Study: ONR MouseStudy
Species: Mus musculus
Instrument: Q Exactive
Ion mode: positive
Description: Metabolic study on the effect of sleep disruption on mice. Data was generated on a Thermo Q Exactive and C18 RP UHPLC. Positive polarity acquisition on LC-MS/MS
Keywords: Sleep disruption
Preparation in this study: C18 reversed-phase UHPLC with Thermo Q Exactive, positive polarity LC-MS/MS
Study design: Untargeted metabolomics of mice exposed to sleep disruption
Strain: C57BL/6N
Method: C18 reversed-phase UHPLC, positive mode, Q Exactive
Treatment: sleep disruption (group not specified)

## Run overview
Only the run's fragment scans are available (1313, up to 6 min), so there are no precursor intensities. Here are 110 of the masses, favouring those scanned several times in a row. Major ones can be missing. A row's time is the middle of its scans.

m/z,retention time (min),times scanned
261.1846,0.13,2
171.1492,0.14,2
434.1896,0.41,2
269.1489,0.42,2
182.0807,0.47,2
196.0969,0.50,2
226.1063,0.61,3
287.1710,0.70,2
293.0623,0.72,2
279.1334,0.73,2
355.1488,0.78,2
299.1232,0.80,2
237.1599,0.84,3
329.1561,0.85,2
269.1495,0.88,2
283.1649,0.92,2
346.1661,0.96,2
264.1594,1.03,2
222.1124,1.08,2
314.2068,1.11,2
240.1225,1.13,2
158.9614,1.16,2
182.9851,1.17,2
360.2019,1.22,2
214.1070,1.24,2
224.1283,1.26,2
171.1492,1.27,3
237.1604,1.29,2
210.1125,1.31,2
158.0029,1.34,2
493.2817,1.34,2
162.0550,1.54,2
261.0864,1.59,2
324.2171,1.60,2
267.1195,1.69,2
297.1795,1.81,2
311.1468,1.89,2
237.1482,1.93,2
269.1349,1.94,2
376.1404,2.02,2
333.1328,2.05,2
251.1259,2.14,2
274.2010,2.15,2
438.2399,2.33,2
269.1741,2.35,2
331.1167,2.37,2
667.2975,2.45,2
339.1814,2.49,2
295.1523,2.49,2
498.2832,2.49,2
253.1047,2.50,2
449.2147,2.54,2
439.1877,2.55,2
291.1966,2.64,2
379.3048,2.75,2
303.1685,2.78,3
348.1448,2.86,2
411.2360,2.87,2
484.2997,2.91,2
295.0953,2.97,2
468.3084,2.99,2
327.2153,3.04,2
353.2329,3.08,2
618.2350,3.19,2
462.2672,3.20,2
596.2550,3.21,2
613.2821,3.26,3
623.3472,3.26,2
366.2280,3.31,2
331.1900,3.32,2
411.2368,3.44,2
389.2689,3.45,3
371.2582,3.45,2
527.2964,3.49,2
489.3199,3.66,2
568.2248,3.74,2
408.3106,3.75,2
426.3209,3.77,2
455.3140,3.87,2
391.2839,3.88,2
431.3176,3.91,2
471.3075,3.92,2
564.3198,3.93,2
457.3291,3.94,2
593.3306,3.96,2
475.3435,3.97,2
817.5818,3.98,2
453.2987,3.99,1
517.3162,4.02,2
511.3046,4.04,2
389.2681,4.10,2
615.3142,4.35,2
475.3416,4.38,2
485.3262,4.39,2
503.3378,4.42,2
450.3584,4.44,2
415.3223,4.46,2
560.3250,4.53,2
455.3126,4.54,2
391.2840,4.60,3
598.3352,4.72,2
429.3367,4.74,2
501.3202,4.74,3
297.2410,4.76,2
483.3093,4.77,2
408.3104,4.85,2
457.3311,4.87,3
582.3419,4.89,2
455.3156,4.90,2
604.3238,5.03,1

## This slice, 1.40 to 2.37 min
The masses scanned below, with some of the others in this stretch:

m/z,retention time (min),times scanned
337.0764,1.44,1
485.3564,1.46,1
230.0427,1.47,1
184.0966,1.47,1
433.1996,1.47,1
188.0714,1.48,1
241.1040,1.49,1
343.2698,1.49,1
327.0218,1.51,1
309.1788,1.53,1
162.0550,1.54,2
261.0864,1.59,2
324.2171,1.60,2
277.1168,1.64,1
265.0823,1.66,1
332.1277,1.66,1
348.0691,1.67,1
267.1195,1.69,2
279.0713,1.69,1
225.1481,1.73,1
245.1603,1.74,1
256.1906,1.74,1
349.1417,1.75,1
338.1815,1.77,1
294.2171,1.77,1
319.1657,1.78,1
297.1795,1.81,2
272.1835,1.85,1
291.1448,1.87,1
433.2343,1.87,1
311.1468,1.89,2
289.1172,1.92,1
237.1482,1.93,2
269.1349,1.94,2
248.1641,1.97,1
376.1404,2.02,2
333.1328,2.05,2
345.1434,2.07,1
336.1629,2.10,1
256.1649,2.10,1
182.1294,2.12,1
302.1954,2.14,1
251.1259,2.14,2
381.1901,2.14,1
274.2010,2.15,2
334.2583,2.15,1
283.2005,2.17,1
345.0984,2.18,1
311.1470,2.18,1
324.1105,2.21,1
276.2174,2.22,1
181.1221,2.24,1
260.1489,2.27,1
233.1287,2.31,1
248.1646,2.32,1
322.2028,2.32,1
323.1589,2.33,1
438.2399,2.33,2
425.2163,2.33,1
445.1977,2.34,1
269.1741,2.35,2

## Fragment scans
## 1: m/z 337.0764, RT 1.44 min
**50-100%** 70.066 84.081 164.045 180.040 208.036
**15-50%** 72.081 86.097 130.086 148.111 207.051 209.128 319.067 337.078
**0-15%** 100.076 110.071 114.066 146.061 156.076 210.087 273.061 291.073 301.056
Precursor loses H2O to 319.067, 2 H2O to 301.056, CH2O2 + H2O to 273.061. Fragments with one fitting formula: 156.076 C6H10N3O2+, 114.066 C4H8N3O+, 86.097 C5H12N+, 84.081 C5H10N+, 72.081 C4H10N+, 70.066 C4H8N+. Formula candidates: C13H13N4O7+, score 0.22. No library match.

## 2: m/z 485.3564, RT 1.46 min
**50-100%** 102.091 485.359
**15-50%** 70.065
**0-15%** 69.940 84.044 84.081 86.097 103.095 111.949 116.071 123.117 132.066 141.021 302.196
C26H49N2O6+; most likely C26H48N2O6 as [M+H]+. No structure assigned.
Structure candidates for C26H48N2O6 [M+H]+, most likely first:
  CC1(C)CC(OC(=O)CCC(=O)OC2CC(C)(C)N(CCO)C(C)(C)C2)CC(C)(C)N1CCO: 45%
  CC1(C)CC(C(CC(=O)O)(C(=O)O)C2CC(C)(C)N(CCO)C(C)(C)C2)CC(C)(C)N1CCO: 9%
  CCON1C(C)(C)CC(OC(=O)CCC(=O)OC2CC(C)(C)N(OCC)C(C)(C)C2)CC1(C)C: 9%
  CON1C(C)(C)CC(OC(=O)CCCCC(=O)OC2CC(C)(C)N(OC)C(C)(C)C2)CC1(C)C: 6%
  CC(O)N1C(C)(C)CC(OC(=O)CCC(=O)OC2CC(C)(C)N(C(C)O)C(C)(C)C2)CC1(C)C: 4%
  not listed: 27%
Peaks:
  485.359 precursor
  302.196 C15H28NO5+
  123.117 C9H15+
  116.071 C5H10NO2+
  102.091 C5H12NO+
  84.081 C5H10N+
  70.065 C4H8N+

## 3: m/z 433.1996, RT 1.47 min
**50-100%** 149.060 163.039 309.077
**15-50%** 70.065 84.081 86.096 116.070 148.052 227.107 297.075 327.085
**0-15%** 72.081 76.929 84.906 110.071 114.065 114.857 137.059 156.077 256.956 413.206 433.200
Fragments with one fitting formula: 116.070 C5H10NO2+, 110.071 C5H8N3+, 86.096 C5H12N+, 84.081 C5H10N+, 72.081 C4H10N+, 70.065 C4H8N+. No confident formula. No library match.

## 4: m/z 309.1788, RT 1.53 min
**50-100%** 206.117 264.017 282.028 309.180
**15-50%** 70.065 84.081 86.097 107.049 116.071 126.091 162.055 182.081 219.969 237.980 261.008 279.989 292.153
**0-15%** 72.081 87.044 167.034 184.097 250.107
The ion is C16H25N2O4+.
Peaks:
  309.180 precursor
  250.107 C13H16NO4+ loss of C3H9N
  206.117 C12H16NO2+
  184.097 C9H14NO3+
  182.081 C9H12NO3+
  167.034 C8H7O4+
  162.055 C9H8NO2+
  126.091 C7H12NO+
  116.071 C5H10NO2+
  107.049 C7H7O+
  87.044 C4H7O2+
  86.097 C5H12N+
  84.081 C5H10N+
  72.081 C4H10N+
  70.065 C4H8N+

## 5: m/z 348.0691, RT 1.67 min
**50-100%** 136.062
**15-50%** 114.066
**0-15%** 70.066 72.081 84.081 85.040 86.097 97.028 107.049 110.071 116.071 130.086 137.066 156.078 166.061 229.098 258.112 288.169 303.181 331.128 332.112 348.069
[M+H]+ of C10H14N5O7P; probably adenosine 5'-monophosphate, Nc1ncnc2c1ncn2C1OC(COP(=O)(O)O)C(O)C1O or a near isomer.
Structure candidates for C10H14N5O7P [M+H]+, most likely first:
  adenosine 5'-monophosphate, Nc1ncnc2c1ncn2C1OC(COP(=O)(O)O)C(O)C1O: 48%
  2'-Adenylic acid, Nc1ncnc2c1ncn2C1OC(CO)C(O)C1OP(=O)(O)O: 11%
  3'-AMP, Nc1ncnc2c1ncn2C1OC(CO)C(OP(=O)(O)O)C1O: 8%
  9-(5-O-phosphono-ribofuranosyl)-9H-purin-2-amine, Nc1ncc2ncn(C3OC(COP(=O)(O)O)C(O)C3O)c2n1: 4%
  7-(5-O-phosphono-ribofuranosyl)-7H-purin-2-amine, N=c1nc2ncn(C3OC(COP(=O)(O)O)C(O)C3O)c2c[nH]1: 4%
  not listed: 25%
Peaks:
  348.069 precursor
  136.062 C5H6N5+
  114.066 C4H8N3O+
  97.028 C5H5O2+
  84.081 C5H10N+
  70.066 C4H8N+

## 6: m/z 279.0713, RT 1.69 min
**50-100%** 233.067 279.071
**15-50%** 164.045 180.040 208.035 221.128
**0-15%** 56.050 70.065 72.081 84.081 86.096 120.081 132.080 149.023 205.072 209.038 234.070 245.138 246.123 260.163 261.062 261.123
C11H11N4O5+; most likely C11H10N4O5 as [M+H]+. No structure assigned.
Structure candidates for C11H10N4O5 [M+H]+, most likely first:
  CC(NC(=O)c1ccc2c(=O)[nH]c(=O)[nH]c2n1)C(=O)O (in silico): 13%
  not listed: 87%
Peaks:
  279.071 precursor
  261.062 C11H9N4O4+ loss of H2O
  233.067 C10H9N4O3+ loss of CH2O2
  208.035 C8H6N3O4+ loss of C3H5NO
  205.072 C9H9N4O2+ loss of C2H2O3
  180.040 C7H6N3O3+ loss of C4H5NO2
  164.045 C7H6N3O2+
  149.023 C8H5O3+
  132.080 C9H10N+
  120.081 C8H10N+
  56.050 C3H6N+

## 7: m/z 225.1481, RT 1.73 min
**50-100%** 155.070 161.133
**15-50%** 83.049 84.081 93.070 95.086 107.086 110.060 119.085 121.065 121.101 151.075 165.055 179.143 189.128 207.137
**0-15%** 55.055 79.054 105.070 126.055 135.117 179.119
Precursor ion composition C13H21O3+; no structure assigned.
Peaks:
  207.137 C13H19O2+ loss of H2O
  189.128 C13H17O+ loss of 2 H2O
  179.143 C12H19O+ loss of CH2O2
  161.133 C12H17+ loss of CH2O2 + H2O
  155.070 C8H11O3+ loss of C5H10
  151.075 C9H11O2+ loss of C4H10O
  135.117 C10H15+ loss of C3H6O3
  121.065 C8H9O+
  119.085 C9H11+
  107.086 C8H11+
  105.070 C8H9+
  95.086 C7H11+
  93.070 C7H9+
  83.049 C5H7O+
  79.054 C6H7+
  55.055 C4H7+

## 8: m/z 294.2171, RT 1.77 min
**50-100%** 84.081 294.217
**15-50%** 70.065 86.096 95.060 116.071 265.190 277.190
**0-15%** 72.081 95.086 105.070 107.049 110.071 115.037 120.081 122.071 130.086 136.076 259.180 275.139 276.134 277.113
Formula only (level 4): C16H27N3O2, [M+H]+.
Peaks:
  294.217 precursor
  277.190 C16H25N2O2+ loss of NH3
  265.190 C15H25N2O2+ loss of CH3N
  259.180 C16H23N2O+ loss of H2O + NH3
  136.076 C8H10NO+
  130.086 C6H12NO2+
  122.071 C6H8N3+
  120.081 C8H10N+
  116.071 C5H10NO2+
  110.071 C5H8N3+
  107.049 C7H7O+
  105.070 C8H9+
  95.086 C7H11+
  95.060 C5H7N2+
  86.096 C5H12N+
  84.081 C5H10N+
  72.081 C4H10N+
  70.065 C4H8N+

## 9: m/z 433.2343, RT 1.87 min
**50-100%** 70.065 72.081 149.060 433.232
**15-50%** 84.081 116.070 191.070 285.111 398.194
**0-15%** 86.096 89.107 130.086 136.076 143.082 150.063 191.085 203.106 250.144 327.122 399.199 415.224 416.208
The ion is C23H33N2O6+.
Peaks:
  433.232 precursor
  416.208 C23H30NO6+ loss of NH3
  415.224 C23H31N2O5+ loss of H2O
  398.194 C23H28NO5+ loss of H2O + NH3
  285.111 C17H17O4+
  250.144 C14H20NO3+
  203.106 C13H15O2+
  191.070 C11H11O3+
  149.060 C9H9O2+
  143.082 C6H11N2O2+
  136.076 C8H10NO+
  130.086 C6H12NO2+
  116.070 C5H10NO2+
  89.107 C4H13N2+
  86.096 C5H12N+
  84.081 C5H10N+
  72.081 C4H10N+
  70.065 C4H8N+

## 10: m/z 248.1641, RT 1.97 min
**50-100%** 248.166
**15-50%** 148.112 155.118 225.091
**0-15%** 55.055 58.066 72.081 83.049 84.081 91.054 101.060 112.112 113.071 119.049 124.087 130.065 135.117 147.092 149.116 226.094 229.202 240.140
The ion is C15H22NO2+.
Peaks:
  248.166 precursor
  148.112 C10H14N+
  135.117 C10H15+
  130.065 C9H8N+
  119.049 C8H7O+
  112.112 C7H14N+
  101.060 C5H9O2+
  91.054 C7H7+
  84.081 C5H10N+
  83.049 C5H7O+
  72.081 C4H10N+
  58.066 C3H8N+
  55.055 C4H7+

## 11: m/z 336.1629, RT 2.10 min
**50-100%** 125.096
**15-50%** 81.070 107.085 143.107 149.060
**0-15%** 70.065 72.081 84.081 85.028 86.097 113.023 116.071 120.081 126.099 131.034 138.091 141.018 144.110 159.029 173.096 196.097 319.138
C14H26NO8+; most likely C14H22O8 as [M+NH4]+. No structure assigned.
Peaks:
  319.138 C14H23O8+ loss of NH3
  173.096 C12H13O+
  159.029 C6H7O5+
  149.060 C9H9O2+
  143.107 C8H15O2+
  141.018 C6H5O4+
  125.096 C8H13O+
  113.023 C5H5O3+
  107.085 C8H11+
  85.028 C4H5O2+
  81.070 C6H9+

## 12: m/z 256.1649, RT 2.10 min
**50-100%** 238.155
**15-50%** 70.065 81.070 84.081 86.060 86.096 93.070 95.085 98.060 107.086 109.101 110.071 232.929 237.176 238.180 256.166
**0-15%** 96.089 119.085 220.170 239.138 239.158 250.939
Ion formula probably C12H22N3O3+.
Peaks:
  256.166 precursor
  239.138 C12H19N2O3+ loss of NH3
  238.155 C12H20N3O2+ loss of H2O
  119.085 C9H11+
  110.071 C5H8N3+
  109.101 C8H13+
  107.086 C8H11+
  98.060 C5H8NO+
  95.085 C7H11+
  93.070 C7H9+
  86.096 C5H12N+
  86.060 C4H8NO+
  84.081 C5H10N+
  81.070 C6H9+
  70.065 C4H8N+

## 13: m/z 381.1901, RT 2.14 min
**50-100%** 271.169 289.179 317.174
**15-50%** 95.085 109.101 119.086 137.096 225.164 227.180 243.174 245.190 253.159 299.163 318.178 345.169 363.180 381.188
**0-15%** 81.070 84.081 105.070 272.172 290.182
The ion is best explained as C20H29O7+.
Peaks:
  381.188 precursor
  363.180 C20H27O6+ loss of H2O
  345.169 C20H25O5+ loss of 2 H2O
  317.174 C19H25O4+ loss of CH2O2 + H2O
  299.163 C19H23O3+
  289.179 C18H25O3+ loss of C2H4O4
  271.169 C18H23O2+
  253.159 C18H21O+
  245.190 C17H25O+
  243.174 C17H23O+
  227.180 C17H23+
  225.164 C17H21+
  137.096 C9H13O+
  119.086 C9H11+
  109.101 C8H13+
  105.070 C8H9+
  95.085 C7H11+
  81.070 C6H9+

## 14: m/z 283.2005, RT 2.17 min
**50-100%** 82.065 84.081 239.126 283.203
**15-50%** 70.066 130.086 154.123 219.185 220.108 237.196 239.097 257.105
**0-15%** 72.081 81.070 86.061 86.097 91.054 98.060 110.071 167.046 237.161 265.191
The ion is C15H27N2O3+.
Peaks:
  283.203 precursor
  265.191 C15H25N2O2+ loss of H2O
  237.196 C14H25N2O+ loss of CH2O2
  237.161 C13H21N2O2+ loss of C2H6O
  219.185 C14H23N2+ loss of CH2O2 + H2O
  154.123 C9H16NO+
  130.086 C6H12NO2+
  98.060 C5H8NO+
  91.054 C7H7+
  86.097 C5H12N+
  86.061 C4H8NO+
  84.081 C5H10N+
  82.065 C5H8N+
  81.070 C6H9+
  72.081 C4H10N+
  70.066 C4H8N+

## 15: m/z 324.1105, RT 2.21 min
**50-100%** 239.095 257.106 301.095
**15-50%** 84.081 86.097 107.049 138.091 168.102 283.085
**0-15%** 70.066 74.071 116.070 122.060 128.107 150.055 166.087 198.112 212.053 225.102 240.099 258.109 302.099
Fragments with one fitting formula: 116.070 C5H10NO2+, 86.097 C5H12N+, 84.081 C5H10N+, 74.071 C2H8N3+, 70.066 C4H8N+. No confident formula. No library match.

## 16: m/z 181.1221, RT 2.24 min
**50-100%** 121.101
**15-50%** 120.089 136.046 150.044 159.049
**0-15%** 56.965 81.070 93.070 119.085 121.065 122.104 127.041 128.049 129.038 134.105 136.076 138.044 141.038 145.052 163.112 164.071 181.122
The ion is C11H17O2+.
Peaks:
  181.122 precursor
  163.112 C11H15O+ loss of H2O
  121.065 C8H9O+ loss of C3H8O
  119.085 C9H11+ loss of C2H6O2
  93.070 C7H9+ loss of C4H8O2
  81.070 C6H9+

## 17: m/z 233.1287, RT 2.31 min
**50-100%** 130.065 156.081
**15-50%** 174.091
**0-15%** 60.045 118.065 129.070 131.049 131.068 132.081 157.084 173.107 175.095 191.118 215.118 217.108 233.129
Tentatively N-acetyl-l-tryptophanol, CC(=O)NC(CO)Cc1c[nH]c2ccccc12 (C13H16N2O2, [M+H]+).
Structure candidates for C13H16N2O2 [M+H]+, most likely first:
  N-acetyl-l-tryptophanol, CC(=O)NC(CO)Cc1c[nH]c2ccccc12: 62%
  not listed: 38%
Peaks:
  233.129 precursor
  215.118 C13H15N2O+ loss of H2O
  174.091 C11H12NO+ loss of C2H5NO
  156.081 C11H10N+ loss of C2H7NO2
  130.065 C9H8N+
  129.070 C10H9+

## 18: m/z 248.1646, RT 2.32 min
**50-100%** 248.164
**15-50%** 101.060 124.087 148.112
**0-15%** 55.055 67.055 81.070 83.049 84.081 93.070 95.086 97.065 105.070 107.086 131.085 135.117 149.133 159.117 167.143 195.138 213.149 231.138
The ion is C15H22NO2+.
Peaks:
  248.164 precursor
  231.138 C15H19O2+ loss of NH3
  195.138 C12H19O2+ loss of C3H3N
  167.143 C11H19O+ loss of C4H3NO
  159.117 C12H15+ loss of C3H7NO2
  149.133 C11H17+ loss of C4H5NO2
  148.112 C10H14N+
  135.117 C10H15+
  131.085 C10H11+
  107.086 C8H11+
  105.070 C8H9+
  101.060 C5H9O2+
  97.065 C6H9O+
  95.086 C7H11+
  93.070 C7H9+
  84.081 C5H10N+
  83.049 C5H7O+
  81.070 C6H9+
  67.055 C5H7+
  55.055 C4H7+

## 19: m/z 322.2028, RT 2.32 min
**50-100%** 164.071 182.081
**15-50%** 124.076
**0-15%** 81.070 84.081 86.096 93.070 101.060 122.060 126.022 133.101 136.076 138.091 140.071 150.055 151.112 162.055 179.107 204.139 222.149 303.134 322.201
The ion is C18H28NO4+.
Peaks:
  322.201 precursor
  182.081 C9H12NO3+
  179.107 C11H15O2+
  164.071 C9H10NO2+
  151.112 C10H15O+
  138.091 C8H12NO+
  136.076 C8H10NO+
  124.076 C7H10NO+
  84.081 C5H10N+

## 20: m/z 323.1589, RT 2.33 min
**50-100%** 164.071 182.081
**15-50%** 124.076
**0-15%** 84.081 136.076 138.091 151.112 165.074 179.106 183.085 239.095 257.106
Ion formula probably C16H23N2O5+.
Peaks:
  182.081 C9H12NO3+
  164.071 C9H10NO2+
  136.076 C8H10NO+
  124.076 C7H10NO+

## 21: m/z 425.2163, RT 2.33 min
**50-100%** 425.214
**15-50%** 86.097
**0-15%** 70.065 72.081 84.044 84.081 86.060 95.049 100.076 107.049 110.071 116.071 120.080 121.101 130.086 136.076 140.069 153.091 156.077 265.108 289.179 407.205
Precursor loses H2O to 407.205. Fragments with one fitting formula: 156.077 C6H10N3O2+, 120.080 C8H10N+, 116.071 C5H10NO2+, 86.097 C5H12N+, 86.060 C4H8NO+, 84.081 C5H10N+, 84.044 C4H6NO+, 72.081 C4H10N+, 70.065 C4H8N+. No confident formula. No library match.

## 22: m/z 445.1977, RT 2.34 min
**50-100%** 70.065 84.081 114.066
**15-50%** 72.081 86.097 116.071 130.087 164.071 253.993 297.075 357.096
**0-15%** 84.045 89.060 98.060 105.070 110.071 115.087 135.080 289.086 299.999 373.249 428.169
Fragments with one fitting formula: 130.087 C6H12NO2+, 116.071 C5H10NO2+, 115.087 C5H11N2O+, 105.070 C8H9+, 89.060 C4H9O2+, 86.097 C5H12N+, 84.081 C5H10N+, 84.045 C4H6NO+, 72.081 C4H10N+, 70.065 C4H8N+. Formula candidates: C24H25N6O3+, score 0.16. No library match.

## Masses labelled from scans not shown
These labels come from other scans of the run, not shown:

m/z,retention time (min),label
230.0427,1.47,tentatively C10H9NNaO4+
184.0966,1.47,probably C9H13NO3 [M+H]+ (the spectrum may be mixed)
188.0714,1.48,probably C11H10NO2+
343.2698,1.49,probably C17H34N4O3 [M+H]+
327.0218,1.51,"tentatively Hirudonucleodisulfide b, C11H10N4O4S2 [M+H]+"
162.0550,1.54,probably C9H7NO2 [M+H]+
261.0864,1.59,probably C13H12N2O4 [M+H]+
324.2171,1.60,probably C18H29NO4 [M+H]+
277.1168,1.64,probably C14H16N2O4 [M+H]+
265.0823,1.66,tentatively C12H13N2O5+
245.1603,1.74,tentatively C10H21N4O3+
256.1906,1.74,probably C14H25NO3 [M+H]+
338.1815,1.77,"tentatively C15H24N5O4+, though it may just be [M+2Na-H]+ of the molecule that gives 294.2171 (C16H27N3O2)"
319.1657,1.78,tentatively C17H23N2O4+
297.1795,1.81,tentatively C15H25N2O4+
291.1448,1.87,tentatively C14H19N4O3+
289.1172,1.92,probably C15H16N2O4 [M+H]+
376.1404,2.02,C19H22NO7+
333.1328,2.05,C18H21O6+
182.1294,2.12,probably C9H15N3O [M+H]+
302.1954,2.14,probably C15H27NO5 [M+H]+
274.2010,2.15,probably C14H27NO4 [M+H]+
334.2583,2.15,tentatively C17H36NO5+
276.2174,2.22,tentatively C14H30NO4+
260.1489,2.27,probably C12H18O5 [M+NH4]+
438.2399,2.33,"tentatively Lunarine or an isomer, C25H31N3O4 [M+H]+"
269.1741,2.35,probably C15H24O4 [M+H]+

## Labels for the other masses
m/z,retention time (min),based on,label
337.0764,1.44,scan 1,unlabelled
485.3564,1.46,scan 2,probably C26H48N2O6 [M+H]+
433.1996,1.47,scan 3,unlabelled
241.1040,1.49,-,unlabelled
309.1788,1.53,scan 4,C16H25N2O4+
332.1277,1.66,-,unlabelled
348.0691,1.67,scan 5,"likely adenosine 5'-monophosphate or an isomer, C10H14N5O7P [M+H]+"
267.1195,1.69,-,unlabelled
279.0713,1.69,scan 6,probably C11H10N4O5 [M+H]+
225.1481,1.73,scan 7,C13H21O3+
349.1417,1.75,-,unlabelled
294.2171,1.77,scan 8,probably C16H27N3O2 [M+H]+
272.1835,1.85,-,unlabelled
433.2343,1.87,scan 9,C23H33N2O6+
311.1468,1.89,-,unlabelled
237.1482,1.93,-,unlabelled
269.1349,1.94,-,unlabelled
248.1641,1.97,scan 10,C15H22NO2+
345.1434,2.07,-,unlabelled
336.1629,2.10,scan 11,probably C14H22O8 [M+NH4]+
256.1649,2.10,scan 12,tentatively C12H22N3O3+
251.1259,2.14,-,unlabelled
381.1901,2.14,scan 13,C20H29O7+
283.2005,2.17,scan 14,C15H27N2O3+
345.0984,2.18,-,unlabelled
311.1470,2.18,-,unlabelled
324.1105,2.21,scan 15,unlabelled
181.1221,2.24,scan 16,C11H17O2+
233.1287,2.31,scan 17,"tentatively N-acetyl-l-tryptophanol, C13H16N2O2 [M+H]+"
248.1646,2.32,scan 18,C15H22NO2+
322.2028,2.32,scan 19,C18H28NO4+
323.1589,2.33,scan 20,tentatively C16H23N2O5+
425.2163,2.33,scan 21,unlabelled
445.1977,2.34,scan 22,unlabelled